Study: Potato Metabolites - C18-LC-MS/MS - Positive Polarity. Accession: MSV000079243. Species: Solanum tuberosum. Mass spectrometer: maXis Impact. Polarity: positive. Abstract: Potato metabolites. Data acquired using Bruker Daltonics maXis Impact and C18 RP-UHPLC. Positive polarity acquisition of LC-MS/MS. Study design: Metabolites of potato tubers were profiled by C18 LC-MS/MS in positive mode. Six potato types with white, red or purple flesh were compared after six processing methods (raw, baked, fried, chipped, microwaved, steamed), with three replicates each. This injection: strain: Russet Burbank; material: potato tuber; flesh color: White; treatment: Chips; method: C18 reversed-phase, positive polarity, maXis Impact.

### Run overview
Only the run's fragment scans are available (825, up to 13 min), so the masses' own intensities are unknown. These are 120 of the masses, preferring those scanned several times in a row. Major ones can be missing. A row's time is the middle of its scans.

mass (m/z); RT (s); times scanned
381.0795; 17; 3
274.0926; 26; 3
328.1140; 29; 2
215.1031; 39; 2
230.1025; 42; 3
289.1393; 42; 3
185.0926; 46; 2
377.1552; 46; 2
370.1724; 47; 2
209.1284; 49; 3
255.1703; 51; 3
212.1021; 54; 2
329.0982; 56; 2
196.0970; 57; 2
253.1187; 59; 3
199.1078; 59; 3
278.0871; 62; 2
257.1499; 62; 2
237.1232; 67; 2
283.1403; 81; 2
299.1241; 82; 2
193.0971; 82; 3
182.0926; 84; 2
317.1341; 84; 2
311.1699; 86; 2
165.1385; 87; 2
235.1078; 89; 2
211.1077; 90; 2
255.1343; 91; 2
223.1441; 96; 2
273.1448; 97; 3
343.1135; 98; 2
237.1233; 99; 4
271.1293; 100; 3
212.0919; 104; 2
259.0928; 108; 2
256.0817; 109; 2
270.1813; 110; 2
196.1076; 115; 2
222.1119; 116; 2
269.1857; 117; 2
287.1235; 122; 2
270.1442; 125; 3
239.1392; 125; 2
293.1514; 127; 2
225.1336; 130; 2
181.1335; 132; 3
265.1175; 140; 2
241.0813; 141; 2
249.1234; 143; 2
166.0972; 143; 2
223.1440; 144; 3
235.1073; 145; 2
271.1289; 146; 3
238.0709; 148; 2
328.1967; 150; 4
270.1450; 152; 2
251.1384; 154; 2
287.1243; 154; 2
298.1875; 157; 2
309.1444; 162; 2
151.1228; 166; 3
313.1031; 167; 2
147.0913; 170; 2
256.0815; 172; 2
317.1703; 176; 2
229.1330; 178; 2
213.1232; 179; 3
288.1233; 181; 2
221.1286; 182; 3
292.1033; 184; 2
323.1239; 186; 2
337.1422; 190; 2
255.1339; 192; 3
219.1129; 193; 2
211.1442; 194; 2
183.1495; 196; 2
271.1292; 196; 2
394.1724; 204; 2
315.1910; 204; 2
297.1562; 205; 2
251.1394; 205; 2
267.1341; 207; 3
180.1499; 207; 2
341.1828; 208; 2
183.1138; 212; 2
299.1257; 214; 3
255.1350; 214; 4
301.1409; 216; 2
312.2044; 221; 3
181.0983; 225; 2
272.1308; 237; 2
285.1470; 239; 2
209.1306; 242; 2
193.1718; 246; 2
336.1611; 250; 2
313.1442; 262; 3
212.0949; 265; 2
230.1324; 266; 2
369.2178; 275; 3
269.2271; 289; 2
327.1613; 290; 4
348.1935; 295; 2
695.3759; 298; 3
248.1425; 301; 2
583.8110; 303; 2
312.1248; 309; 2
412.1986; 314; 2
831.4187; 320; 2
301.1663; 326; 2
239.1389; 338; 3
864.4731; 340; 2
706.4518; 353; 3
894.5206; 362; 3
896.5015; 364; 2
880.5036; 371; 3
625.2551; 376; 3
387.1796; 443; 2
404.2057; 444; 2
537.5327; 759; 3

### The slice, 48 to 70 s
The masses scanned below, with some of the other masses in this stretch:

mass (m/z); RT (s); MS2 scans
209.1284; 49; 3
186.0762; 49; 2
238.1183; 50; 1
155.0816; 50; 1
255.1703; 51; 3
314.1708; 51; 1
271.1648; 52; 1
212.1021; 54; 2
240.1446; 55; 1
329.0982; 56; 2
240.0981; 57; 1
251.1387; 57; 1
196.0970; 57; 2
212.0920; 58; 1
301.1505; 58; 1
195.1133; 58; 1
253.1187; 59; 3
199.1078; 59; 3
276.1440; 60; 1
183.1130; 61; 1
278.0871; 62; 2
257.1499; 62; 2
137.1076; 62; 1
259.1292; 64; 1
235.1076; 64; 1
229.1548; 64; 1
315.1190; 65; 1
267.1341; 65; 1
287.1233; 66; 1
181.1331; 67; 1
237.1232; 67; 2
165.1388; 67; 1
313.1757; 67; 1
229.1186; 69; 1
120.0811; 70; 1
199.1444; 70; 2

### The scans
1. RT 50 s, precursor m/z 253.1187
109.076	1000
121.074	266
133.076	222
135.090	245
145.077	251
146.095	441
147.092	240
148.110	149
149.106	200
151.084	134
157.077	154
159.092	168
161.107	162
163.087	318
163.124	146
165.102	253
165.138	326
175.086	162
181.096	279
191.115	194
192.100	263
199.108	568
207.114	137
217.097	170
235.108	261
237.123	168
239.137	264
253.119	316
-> Likely formula C12H16N2O4 ([M+H]+, ion C12H17N2O4+). Confidence 0.80.
Peak formulas, by exact mass: m/z 109.076 C6H9N2+ (loss of C6H8O4) | m/z 133.076 C8H9N2+ (loss of C4H8O4) | m/z 146.095 C10H12N+ (loss of C2H5NO4) | m/z 149.106 C9H13N2+ (loss of C3H4O4) | m/z 157.077 C10H9N2+ | m/z 159.092 C10H11N2+ (loss of C2H6O4) | m/z 161.107 C10H13N2+ (loss of C2H4O4) | m/z 163.087 C9H11N2O+ (loss of C3H6O3) | m/z 163.124 C10H15N2+ (loss of C2H2O4) | m/z 165.102 C9H13N2O+ (loss of C3H4O3) | m/z 165.138 C10H17N2+ (loss of C2O4) | m/z 175.086 C10H11N2O+ (loss of C2H6O3) | m/z 181.096 C9H13N2O2+ (loss of C3H4O2) | m/z 199.108 C9H15N2O3+ (loss of C3H2O) | m/z 207.114 C11H15N2O2+ (loss of CH2O2) | m/z 217.097 C12H13N2O2+ (loss of 2 H2O) | m/z 235.108 C12H15N2O3+ (loss of H2O) | m/z 253.119 C12H17N2O4+ (precursor)

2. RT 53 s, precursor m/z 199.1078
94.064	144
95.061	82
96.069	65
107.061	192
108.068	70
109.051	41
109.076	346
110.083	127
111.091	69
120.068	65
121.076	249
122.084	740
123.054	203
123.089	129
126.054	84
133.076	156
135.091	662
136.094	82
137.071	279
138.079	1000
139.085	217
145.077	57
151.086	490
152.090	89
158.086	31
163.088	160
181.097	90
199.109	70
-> Composition C9H15N2O3+; not identified further. Confidence 1.00.
Peak formulas, by exact mass: m/z 94.064 C6H8N+ (loss of C3H7NO3) | m/z 95.061 C5H7N2+ (loss of C4H8O3) | m/z 107.061 C6H7N2+ (loss of C3H8O3) | m/z 109.076 C6H9N2+ (loss of C3H6O3) | m/z 111.091 C6H11N2+ (loss of C3H4O3) | m/z 121.076 C7H9N2+ (loss of C2H6O3) | m/z 122.084 C7H10N2+• | m/z 123.054 C6H7N2O+ (loss of C3H8O2) | m/z 126.054 C6H8NO2+ (loss of C3H7NO) | m/z 133.076 C8H9N2+ | m/z 137.071 C7H9N2O+ (loss of C2H6O2) | m/z 138.079 C7H10N2O+• | m/z 145.077 C9H9N2+ (loss of 3 H2O) | m/z 151.086 C8H11N2O+ (loss of CH4O2) | m/z 181.097 C9H13N2O2+ (loss of H2O) | m/z 199.109 C9H15N2O3+ (precursor)

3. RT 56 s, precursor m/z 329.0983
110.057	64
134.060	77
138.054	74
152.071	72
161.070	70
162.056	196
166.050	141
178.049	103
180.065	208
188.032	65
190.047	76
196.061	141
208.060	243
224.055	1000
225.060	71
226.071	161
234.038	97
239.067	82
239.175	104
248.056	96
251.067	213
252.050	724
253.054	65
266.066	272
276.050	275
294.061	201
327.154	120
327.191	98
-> Likely formula C13H16N2O8 ([M+H]+, ion C13H17N2O8+). Confidence 0.86.
Peak formulas, by exact mass: m/z 134.060 C8H8NO+ (loss of C5H9NO7) | m/z 138.054 C7H8NO2+ (loss of C6H9NO6) | m/z 152.071 C8H10NO2+ (loss of C5H7NO6) | m/z 161.070 C9H9N2O+ (loss of C4H8O7) | m/z 162.056 C9H8NO2+ (loss of C4H9NO6) | m/z 166.050 C8H8NO3+ (loss of C5H9NO5) | m/z 178.049 C9H8NO3+ (loss of C4H9NO5) | m/z 180.065 C9H10NO3+ (loss of C4H7NO5) | m/z 196.061 C9H10NO4+ (loss of C4H7NO4) | m/z 208.060 C10H10NO4+ (loss of C3H7NO4) | m/z 224.055 C10H10NO5+ (loss of C3H7NO3) | m/z 226.071 C10H12NO5+ (loss of C3H5NO3) | m/z 234.038 C11H8NO5+ | m/z 239.067 C10H11N2O5+ (loss of C3H6O3) | m/z 248.056 C12H10NO5+ | m/z 251.067 C11H11N2O5+ (loss of C2H6O3) | m/z 252.050 C11H10NO6+ (loss of C2H7NO2) | m/z 266.066 C12H12NO6+ (loss of CH5NO2) | m/z 276.050 C13H10NO6+ (loss of 2 H2O + NH3) | m/z 294.061 C13H12NO7+ (loss of H2O + NH3)

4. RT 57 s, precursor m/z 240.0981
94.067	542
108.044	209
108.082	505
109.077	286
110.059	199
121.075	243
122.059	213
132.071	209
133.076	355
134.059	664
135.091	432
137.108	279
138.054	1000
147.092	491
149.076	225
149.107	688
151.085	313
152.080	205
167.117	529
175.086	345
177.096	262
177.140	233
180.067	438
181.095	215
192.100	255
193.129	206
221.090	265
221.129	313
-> Fragments with one fitting formula: 137.108 C8H13N2+, 133.076 C8H9N2+, 108.082 C7H10N+. Formula candidates: C10H14N3O4+ 0.37. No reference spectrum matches.

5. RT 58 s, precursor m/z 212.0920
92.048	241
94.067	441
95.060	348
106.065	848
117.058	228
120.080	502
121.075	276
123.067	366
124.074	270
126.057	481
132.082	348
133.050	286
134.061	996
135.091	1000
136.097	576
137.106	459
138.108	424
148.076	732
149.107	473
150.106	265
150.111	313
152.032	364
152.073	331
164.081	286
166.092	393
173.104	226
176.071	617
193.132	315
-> Composition C10H14NO4+; not identified further.

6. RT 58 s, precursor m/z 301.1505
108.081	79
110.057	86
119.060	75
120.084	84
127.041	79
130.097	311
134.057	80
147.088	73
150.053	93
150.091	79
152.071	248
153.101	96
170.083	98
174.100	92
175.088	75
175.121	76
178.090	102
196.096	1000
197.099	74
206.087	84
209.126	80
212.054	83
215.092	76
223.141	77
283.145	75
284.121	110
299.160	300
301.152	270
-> Tentative composition C12H21N4O5+. This ion alone may not settle the call. Confidence 0.53.
Peak formulas, by exact mass: m/z 108.081 C7H10N+ (loss of C5H11N3O5) | m/z 119.060 C7H7N2+ (loss of C5H14N2O5) | m/z 130.097 C5H12N3O+ (loss of C7H9NO4) | m/z 134.057 C3H8N3O3+ (loss of C9H13NO2) | m/z 150.091 C9H12NO+ (loss of C3H9N3O4) | m/z 152.071 C8H10NO2+ (loss of C4H11N3O3) | m/z 196.096 C10H14NO3+ (loss of C2H7N3O2) | m/z 212.054 C9H10NO5+ (loss of C3H11N3) | m/z 301.152 C12H21N4O5+ (precursor)

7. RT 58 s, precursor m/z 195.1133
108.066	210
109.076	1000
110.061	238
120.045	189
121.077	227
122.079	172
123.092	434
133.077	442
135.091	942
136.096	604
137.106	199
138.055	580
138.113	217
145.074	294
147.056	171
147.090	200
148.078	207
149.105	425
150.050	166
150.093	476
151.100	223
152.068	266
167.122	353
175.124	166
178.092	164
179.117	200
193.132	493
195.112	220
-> Likely formula C10H14N2O2 ([M+H]+, ion C10H15N2O2+).

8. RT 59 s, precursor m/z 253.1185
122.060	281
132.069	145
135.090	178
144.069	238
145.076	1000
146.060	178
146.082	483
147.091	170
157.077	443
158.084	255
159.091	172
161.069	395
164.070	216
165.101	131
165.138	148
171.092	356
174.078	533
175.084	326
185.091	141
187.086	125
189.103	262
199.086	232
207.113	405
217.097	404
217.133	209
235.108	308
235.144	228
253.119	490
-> Tentative composition C12H17N2O4+. This ion alone may not settle the call. Confidence 0.87.
Peak formulas, by exact mass: m/z 122.060 C7H8NO+ (loss of C5H9NO3) | m/z 132.069 C8H8N2+• | m/z 144.069 C9H8N2+• | m/z 145.076 C9H9N2+ (loss of C3H8O4) | m/z 146.060 C9H8NO+ (loss of C3H9NO3) | m/z 146.082 C6H12NO3+ (loss of C6H5NO) | m/z 157.077 C10H9N2+ | m/z 158.084 C10H10N2+• | m/z 159.091 C10H11N2+ (loss of C2H6O4) | m/z 164.070 C9H10NO2+ (loss of C3H7NO2) | m/z 165.101 C9H13N2O+ (loss of C3H4O3) | m/z 165.138 C10H17N2+ (loss of C2O4) | m/z 171.092 C11H11N2+ | m/z 174.078 C10H10N2O+• | m/z 185.091 C8H13N2O3+ (loss of C4H4O) | m/z 187.086 C11H11N2O+ | m/z 189.103 C11H13N2O+ (loss of CH2O2 + H2O) | m/z 199.086 C12H11N2O+ (loss of 3 H2O) | m/z 207.113 C11H15N2O2+ (loss of CH2O2) | m/z 217.097 C12H13N2O2+ (loss of 2 H2O) | m/z 235.108 C12H15N2O3+ (loss of H2O) | m/z 253.119 C12H17N2O4+ (precursor)

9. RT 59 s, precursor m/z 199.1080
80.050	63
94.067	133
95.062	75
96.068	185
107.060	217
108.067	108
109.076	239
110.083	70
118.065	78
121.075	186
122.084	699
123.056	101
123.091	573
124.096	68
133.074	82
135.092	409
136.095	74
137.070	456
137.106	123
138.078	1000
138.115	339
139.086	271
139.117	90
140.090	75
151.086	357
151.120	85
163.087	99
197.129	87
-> Likely formula C9H14N2O3 ([M+H]+, ion C9H15N2O3+). Confidence 0.98.
Peak formulas, by exact mass: m/z 80.050 C5H6N+ (loss of C4H9NO3) | m/z 107.060 C6H7N2+ (loss of C3H8O3) | m/z 108.067 C6H8N2+• | m/z 109.076 C6H9N2+ (loss of C3H6O3) | m/z 118.065 C8H8N+ | m/z 121.075 C7H9N2+ (loss of C2H6O3) | m/z 122.084 C7H10N2+• | m/z 123.056 C6H7N2O+ (loss of C3H8O2) | m/z 123.091 C7H11N2+ (loss of C2H4O3) | m/z 137.070 C7H9N2O+ (loss of C2H6O2) | m/z 137.106 C8H13N2+ (loss of CH2O3) | m/z 138.078 C7H10N2O+• | m/z 139.086 C7H11N2O+ (loss of C2H4O2) | m/z 151.086 C8H11N2O+ (loss of CH4O2) | m/z 163.087 C9H11N2O+ (loss of 2 H2O)

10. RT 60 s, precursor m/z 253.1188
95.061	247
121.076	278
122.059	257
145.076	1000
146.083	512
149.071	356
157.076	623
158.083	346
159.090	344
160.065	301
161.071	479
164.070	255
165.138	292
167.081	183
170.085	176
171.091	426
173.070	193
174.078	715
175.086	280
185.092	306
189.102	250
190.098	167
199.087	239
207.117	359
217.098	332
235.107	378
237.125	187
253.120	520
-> Likely formula C12H16N2O4 ([M+H]+, ion C12H17N2O4+). Confidence 0.82.
Peak formulas, by exact mass: m/z 95.061 C5H7N2+ (loss of C7H10O4) | m/z 121.076 C7H9N2+ (loss of C5H8O4) | m/z 122.059 C7H8NO+ (loss of C5H9NO3) | m/z 145.076 C9H9N2+ (loss of C3H8O4) | m/z 146.083 C9H10N2+• | m/z 149.071 C8H9N2O+ (loss of C4H8O3) | m/z 157.076 C10H9N2+ | m/z 158.083 C10H10N2+• | m/z 161.071 C9H9N2O+ (loss of C3H8O3) | m/z 164.070 C9H10NO2+ (loss of C3H7NO2) | m/z 165.138 C10H17N2+ (loss of C2O4) | m/z 167.081 C8H11N2O2+ (loss of C4H6O2) | m/z 170.085 C11H10N2+• | m/z 171.091 C11H11N2+ | m/z 173.070 C10H9N2O+ | m/z 174.078 C10H10N2O+• | m/z 175.086 C10H11N2O+ (loss of C2H6O3) | m/z 185.092 C8H13N2O3+ (loss of C4H4O) | m/z 189.102 C11H13N2O+ (loss of CH2O2 + H2O) | m/z 199.087 C12H11N2O+ (loss of 3 H2O) | m/z 217.098 C12H13N2O2+ (loss of 2 H2O) | m/z 235.107 C12H15N2O3+ (loss of H2O) | m/z 253.120 C12H17N2O4+ (precursor)

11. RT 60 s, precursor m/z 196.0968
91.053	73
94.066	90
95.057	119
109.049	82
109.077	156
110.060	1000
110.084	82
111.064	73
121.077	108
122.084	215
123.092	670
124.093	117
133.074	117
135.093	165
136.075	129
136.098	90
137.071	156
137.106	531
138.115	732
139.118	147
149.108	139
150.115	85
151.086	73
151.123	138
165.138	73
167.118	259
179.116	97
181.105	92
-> Tentative composition C10H14NO3+. Much of the strong signal is not assigned to this ion.

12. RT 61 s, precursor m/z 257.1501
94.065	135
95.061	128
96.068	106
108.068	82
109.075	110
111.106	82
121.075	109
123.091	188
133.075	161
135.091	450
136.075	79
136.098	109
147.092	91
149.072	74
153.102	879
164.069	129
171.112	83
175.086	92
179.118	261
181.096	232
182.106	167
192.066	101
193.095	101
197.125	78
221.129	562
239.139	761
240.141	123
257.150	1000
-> Tentative composition C12H21N2O4+. Confidence 0.64.
Peak formulas, by exact mass: m/z 94.065 C6H8N+ (loss of C6H13NO4) | m/z 95.061 C5H7N2+ (loss of C7H14O4) | m/z 109.075 C6H9N2+ (loss of C6H12O4) | m/z 121.075 C7H9N2+ (loss of C5H12O4) | m/z 123.091 C7H11N2+ (loss of C5H10O4) | m/z 133.075 C8H9N2+ | m/z 136.075 C8H10NO+ (loss of C4H11NO3) | m/z 136.098 C5H14NO3+ (loss of C7H7NO) | m/z 153.102 C8H13N2O+ (loss of C4H8O3) | m/z 171.112 C8H15N2O2+ (loss of C4H6O2) | m/z 175.086 C10H11N2O+ | m/z 179.118 C10H15N2O+ (loss of C2H6O3) | m/z 181.096 C9H13N2O2+ (loss of C3H8O2) | m/z 182.106 C9H14N2O2+• | m/z 221.129 C12H17N2O2+ (loss of 2 H2O) | m/z 239.139 C12H19N2O3+ (loss of H2O) | m/z 257.150 C12H21N2O4+ (precursor)
Ranked candidates for C12H20N2O4 [M+H]+: 4-[5-(3,4-dihydroxybutyl)pyrazin-2-yl]butane-1,2-diol, OCC(O)CCc1cnc(CCC(O)CO)cn1: 0.12 | other: 0.88

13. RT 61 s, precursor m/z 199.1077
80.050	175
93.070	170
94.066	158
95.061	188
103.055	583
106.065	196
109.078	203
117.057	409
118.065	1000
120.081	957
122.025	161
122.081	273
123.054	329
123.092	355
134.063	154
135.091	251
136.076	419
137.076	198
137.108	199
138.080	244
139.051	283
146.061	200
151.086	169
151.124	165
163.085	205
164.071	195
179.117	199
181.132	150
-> Tentative composition C9H15N2O3+. Confidence 0.81.
Peak formulas, by exact mass: m/z 80.050 C5H6N+ (loss of C4H9NO3) | m/z 93.070 C7H9+ (loss of C2H6N2O3) | m/z 94.066 C6H8N+ (loss of C3H7NO3) | m/z 95.061 C5H7N2+ (loss of C4H8O3) | m/z 103.055 C8H7+ | m/z 106.065 C7H8N+ (loss of C2H7NO3) | m/z 117.057 C8H7N+• | m/z 118.065 C8H8N+ | m/z 120.081 C8H10N+ (loss of CH5NO3) | m/z 122.081 C4H12NO3+ (loss of C5H3N) | m/z 123.054 C6H7N2O+ (loss of C3H8O2) | m/z 123.092 C7H11N2+ (loss of C2H4O3) | m/z 136.076 C8H10NO+ (loss of CH5NO2) | m/z 137.108 C8H13N2+ (loss of CH2O3) | m/z 139.051 C6H7N2O2+ (loss of C3H8O) | m/z 151.086 C8H11N2O+ (loss of CH4O2) | m/z 163.085 C9H11N2O+ (loss of 2 H2O) | m/z 164.071 C9H10NO2+ (loss of H2O + NH3)

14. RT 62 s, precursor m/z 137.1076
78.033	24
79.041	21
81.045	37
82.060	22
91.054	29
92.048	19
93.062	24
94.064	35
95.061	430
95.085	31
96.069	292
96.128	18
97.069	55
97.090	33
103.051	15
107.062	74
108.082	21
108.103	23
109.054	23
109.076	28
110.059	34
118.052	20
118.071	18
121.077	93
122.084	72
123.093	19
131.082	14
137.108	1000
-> Composition C8H13N2+; not identified further. Confidence 1.00.
Peak formulas, by exact mass: m/z 78.033 C5H4N+ (loss of C3H9N) | m/z 81.045 C4H5N2+ (loss of C4H8) | m/z 91.054 C7H7+ (loss of CH6N2) | m/z 94.064 C6H8N+ (loss of C2H5N) | m/z 95.061 C5H7N2+ (loss of C3H6) | m/z 95.085 C7H11+ (loss of CH2N2) | m/z 109.076 C6H9N2+ (loss of C2H4) | m/z 121.077 C7H9N2+ (loss of CH4) | m/z 122.084 C7H10N2+• | m/z 137.108 C8H13N2+ (precursor)

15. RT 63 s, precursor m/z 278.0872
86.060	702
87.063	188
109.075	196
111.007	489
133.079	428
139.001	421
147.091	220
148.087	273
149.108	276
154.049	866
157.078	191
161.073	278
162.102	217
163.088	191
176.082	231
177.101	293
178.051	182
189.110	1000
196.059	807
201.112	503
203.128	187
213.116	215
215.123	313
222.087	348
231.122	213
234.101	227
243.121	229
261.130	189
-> Fragments with one fitting formula: 86.060 C4H8NO+. No confident formula. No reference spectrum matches.

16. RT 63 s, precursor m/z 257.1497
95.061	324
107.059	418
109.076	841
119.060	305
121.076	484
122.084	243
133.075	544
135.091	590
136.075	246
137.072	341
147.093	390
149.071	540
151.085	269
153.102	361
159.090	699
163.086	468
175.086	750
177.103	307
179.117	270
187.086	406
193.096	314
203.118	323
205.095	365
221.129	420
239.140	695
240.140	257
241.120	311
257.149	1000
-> Tentative composition C12H21N2O4+. Confidence 0.72.
Peak formulas, by exact mass: m/z 95.061 C5H7N2+ (loss of C7H14O4) | m/z 107.059 C6H7N2+ (loss of C6H14O4) | m/z 109.076 C6H9N2+ (loss of C6H12O4) | m/z 119.060 C7H7N2+ | m/z 121.076 C7H9N2+ (loss of C5H12O4) | m/z 122.084 C7H10N2+• | m/z 133.075 C8H9N2+ | m/z 136.075 C8H10NO+ (loss of C4H11NO3) | m/z 137.072 C7H9N2O+ (loss of C5H12O3) | m/z 153.102 C8H13N2O+ (loss of C4H8O3) | m/z 163.086 C9H11N2O+ | m/z 175.086 C10H11N2O+ | m/z 177.103 C10H13N2O+ | m/z 179.117 C10H15N2O+ (loss of C2H6O3) | m/z 187.086 C11H11N2O+ | m/z 193.096 C10H13N2O2+ | m/z 203.118 C12H15N2O+ (loss of 3 H2O) | m/z 205.095 C11H13N2O2+ | m/z 221.129 C12H17N2O2+ (loss of 2 H2O) | m/z 239.140 C12H19N2O3+ (loss of H2O) | m/z 241.120 C11H17N2O4+ (loss of CH4) | m/z 257.149 C12H21N2O4+ (precursor)

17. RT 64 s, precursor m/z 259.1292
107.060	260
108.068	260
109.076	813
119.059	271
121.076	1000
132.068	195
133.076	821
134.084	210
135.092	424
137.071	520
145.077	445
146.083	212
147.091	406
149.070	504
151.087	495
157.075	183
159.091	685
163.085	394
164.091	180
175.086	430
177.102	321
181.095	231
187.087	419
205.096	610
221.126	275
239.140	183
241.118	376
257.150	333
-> Likely formula C11H18N2O5 ([M+H]+, ion C11H19N2O5+). Confidence 0.98.
Peak formulas, by exact mass: m/z 107.060 C6H7N2+ (loss of C5H12O5) | m/z 108.068 C6H8N2+• | m/z 109.076 C6H9N2+ (loss of C5H10O5) | m/z 119.059 C7H7N2+ | m/z 121.076 C7H9N2+ (loss of C4H10O5) | m/z 132.068 C8H8N2+• | m/z 133.076 C8H9N2+ | m/z 134.084 C8H10N2+• | m/z 137.071 C7H9N2O+ (loss of C4H10O4) | m/z 145.077 C9H9N2+ | m/z 149.070 C8H9N2O+ | m/z 151.087 C8H11N2O+ (loss of C3H8O4) | m/z 157.075 C10H9N2+ | m/z 159.091 C10H11N2+ | m/z 163.085 C9H11N2O+ | m/z 175.086 C10H11N2O+ | m/z 177.102 C10H13N2O+ | m/z 187.087 C11H11N2O+ | m/z 205.096 C11H13N2O2+ (loss of 3 H2O) | m/z 241.118 C11H17N2O4+ (loss of H2O)

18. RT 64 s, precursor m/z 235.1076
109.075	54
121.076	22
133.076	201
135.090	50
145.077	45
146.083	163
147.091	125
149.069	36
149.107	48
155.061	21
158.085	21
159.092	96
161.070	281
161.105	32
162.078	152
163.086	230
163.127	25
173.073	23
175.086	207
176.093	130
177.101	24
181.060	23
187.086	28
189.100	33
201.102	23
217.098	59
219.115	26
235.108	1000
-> Likely formula C12H14N2O3 ([M+H]+, ion C12H15N2O3+). Confidence 0.84.
Peak formulas, by exact mass: m/z 109.075 C6H9N2+ (loss of C6H6O3) | m/z 121.076 C7H9N2+ (loss of C5H6O3) | m/z 133.076 C8H9N2+ (loss of C4H6O3) | m/z 145.077 C9H9N2+ (loss of C3H6O3) | m/z 146.083 C9H10N2+• | m/z 149.107 C9H13N2+ (loss of C3H2O3) | m/z 155.061 C10H7N2+ | m/z 159.092 C10H11N2+ (loss of C2H4O3) | m/z 161.070 C9H9N2O+ (loss of C3H6O2) | m/z 162.078 C9H10N2O+• | m/z 163.086 C9H11N2O+ (loss of C3H4O2) | m/z 175.086 C10H11N2O+ (loss of C2H4O2) | m/z 176.093 C10H12N2O+• | m/z 177.101 C10H13N2O+ (loss of C2H2O2) | m/z 181.060 C8H9N2O3+ (loss of C4H6) | m/z 187.086 C11H11N2O+ (loss of CH4O2) | m/z 217.098 C12H13N2O2+ (loss of H2O) | m/z 235.108 C12H15N2O3+ (precursor)

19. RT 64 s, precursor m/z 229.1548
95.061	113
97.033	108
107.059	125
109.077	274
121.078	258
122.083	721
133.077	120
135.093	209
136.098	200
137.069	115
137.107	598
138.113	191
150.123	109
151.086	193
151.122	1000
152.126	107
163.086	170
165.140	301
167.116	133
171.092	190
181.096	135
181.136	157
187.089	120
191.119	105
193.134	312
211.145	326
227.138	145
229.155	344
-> Likely formula C11H20N2O3 ([M+H]+, ion C11H21N2O3+). Confidence 0.94.
Peak formulas, by exact mass: m/z 95.061 C5H7N2+ (loss of C6H14O3) | m/z 109.077 C6H9N2+ (loss of C5H12O3) | m/z 122.083 C7H10N2+• | m/z 137.107 C8H13N2+ (loss of C3H8O3) | m/z 151.086 C8H11N2O+ | m/z 151.122 C9H15N2+ (loss of C2H6O3) | m/z 163.086 C9H11N2O+ | m/z 193.134 C11H17N2O+ (loss of 2 H2O) | m/z 211.145 C11H19N2O2+ (loss of H2O) | m/z 229.155 C11H21N2O3+ (precursor)

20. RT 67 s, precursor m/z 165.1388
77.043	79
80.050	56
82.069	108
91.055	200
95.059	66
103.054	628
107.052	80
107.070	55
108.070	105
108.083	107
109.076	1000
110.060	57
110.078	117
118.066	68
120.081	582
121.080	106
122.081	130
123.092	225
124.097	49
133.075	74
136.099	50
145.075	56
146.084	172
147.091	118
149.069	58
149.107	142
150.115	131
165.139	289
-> Likely formula C10H16N2 ([M+H]+, ion C10H17N2+). Confidence 0.81.
Peak formulas, by exact mass: m/z 80.050 C5H6N+ (loss of C5H11N) | m/z 95.059 C5H7N2+ (loss of C5H10) | m/z 109.076 C6H9N2+ (loss of C4H8) | m/z 120.081 C8H10N+ (loss of C2H7N) | m/z 123.092 C7H11N2+ (loss of C3H6) | m/z 149.107 C9H13N2+ (loss of CH4) | m/z 150.115 C9H14N2+• | m/z 165.139 C10H17N2+ (precursor)

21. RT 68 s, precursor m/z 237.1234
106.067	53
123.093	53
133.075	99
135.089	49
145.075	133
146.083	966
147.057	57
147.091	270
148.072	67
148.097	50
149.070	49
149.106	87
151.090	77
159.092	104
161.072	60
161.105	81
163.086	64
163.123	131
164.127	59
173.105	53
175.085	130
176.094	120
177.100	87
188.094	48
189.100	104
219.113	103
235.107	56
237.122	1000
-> Composition C12H17N2O3+; not identified further. Confidence 1.00.
Peak formulas, by exact mass: m/z 123.093 C7H11N2+ (loss of C5H6O3) | m/z 146.083 C9H10N2+• | m/z 149.070 C8H9N2O+ (loss of C4H8O2) | m/z 159.092 C10H11N2+ (loss of C2H6O3) | m/z 161.072 C9H9N2O+ (loss of C3H8O2) | m/z 163.086 C9H11N2O+ (loss of C3H6O2) | m/z 163.123 C10H15N2+ (loss of C2H2O3) | m/z 175.085 C10H11N2O+ (loss of C2H6O2) | m/z 176.094 C10H12N2O+• | m/z 219.113 C12H15N2O2+ (loss of H2O) | m/z 237.122 C12H17N2O3+ (precursor)

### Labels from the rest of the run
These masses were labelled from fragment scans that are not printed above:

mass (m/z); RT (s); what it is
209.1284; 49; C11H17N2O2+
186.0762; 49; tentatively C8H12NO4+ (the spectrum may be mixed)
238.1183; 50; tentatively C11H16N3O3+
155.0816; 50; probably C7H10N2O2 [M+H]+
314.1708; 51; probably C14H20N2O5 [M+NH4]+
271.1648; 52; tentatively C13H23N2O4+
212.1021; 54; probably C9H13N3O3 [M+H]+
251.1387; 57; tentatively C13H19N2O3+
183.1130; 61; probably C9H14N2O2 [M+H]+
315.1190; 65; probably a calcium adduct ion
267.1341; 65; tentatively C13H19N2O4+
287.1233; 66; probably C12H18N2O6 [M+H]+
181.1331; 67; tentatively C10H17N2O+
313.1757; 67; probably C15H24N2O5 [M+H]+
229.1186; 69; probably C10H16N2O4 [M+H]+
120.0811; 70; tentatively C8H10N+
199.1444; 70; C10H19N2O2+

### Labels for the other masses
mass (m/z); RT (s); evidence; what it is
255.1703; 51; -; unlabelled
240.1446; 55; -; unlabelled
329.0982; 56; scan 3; probably C13H16N2O8 [M+H]+
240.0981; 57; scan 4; unlabelled
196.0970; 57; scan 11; tentatively C10H14NO3+ (the spectrum may be mixed)
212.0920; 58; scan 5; probably C10H14NO4+
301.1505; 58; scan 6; tentatively C12H21N4O5+
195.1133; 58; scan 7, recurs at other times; probably C10H14N2O2 [M+H]+ (perhaps background, or a peak's tail)
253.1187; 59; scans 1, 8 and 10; probably C12H16N2O4 [M+H]+
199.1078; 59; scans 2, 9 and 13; probably C9H14N2O3 [M+H]+
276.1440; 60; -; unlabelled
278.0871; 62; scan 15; unlabelled
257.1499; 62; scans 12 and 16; tentatively C12H21N2O4+
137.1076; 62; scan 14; C8H13N2+
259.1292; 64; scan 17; probably C11H18N2O5 [M+H]+
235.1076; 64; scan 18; probably C12H14N2O3 [M+H]+
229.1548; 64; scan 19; probably C11H20N2O3 [M+H]+
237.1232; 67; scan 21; C12H17N2O3+
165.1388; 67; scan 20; probably C10H16N2 [M+H]+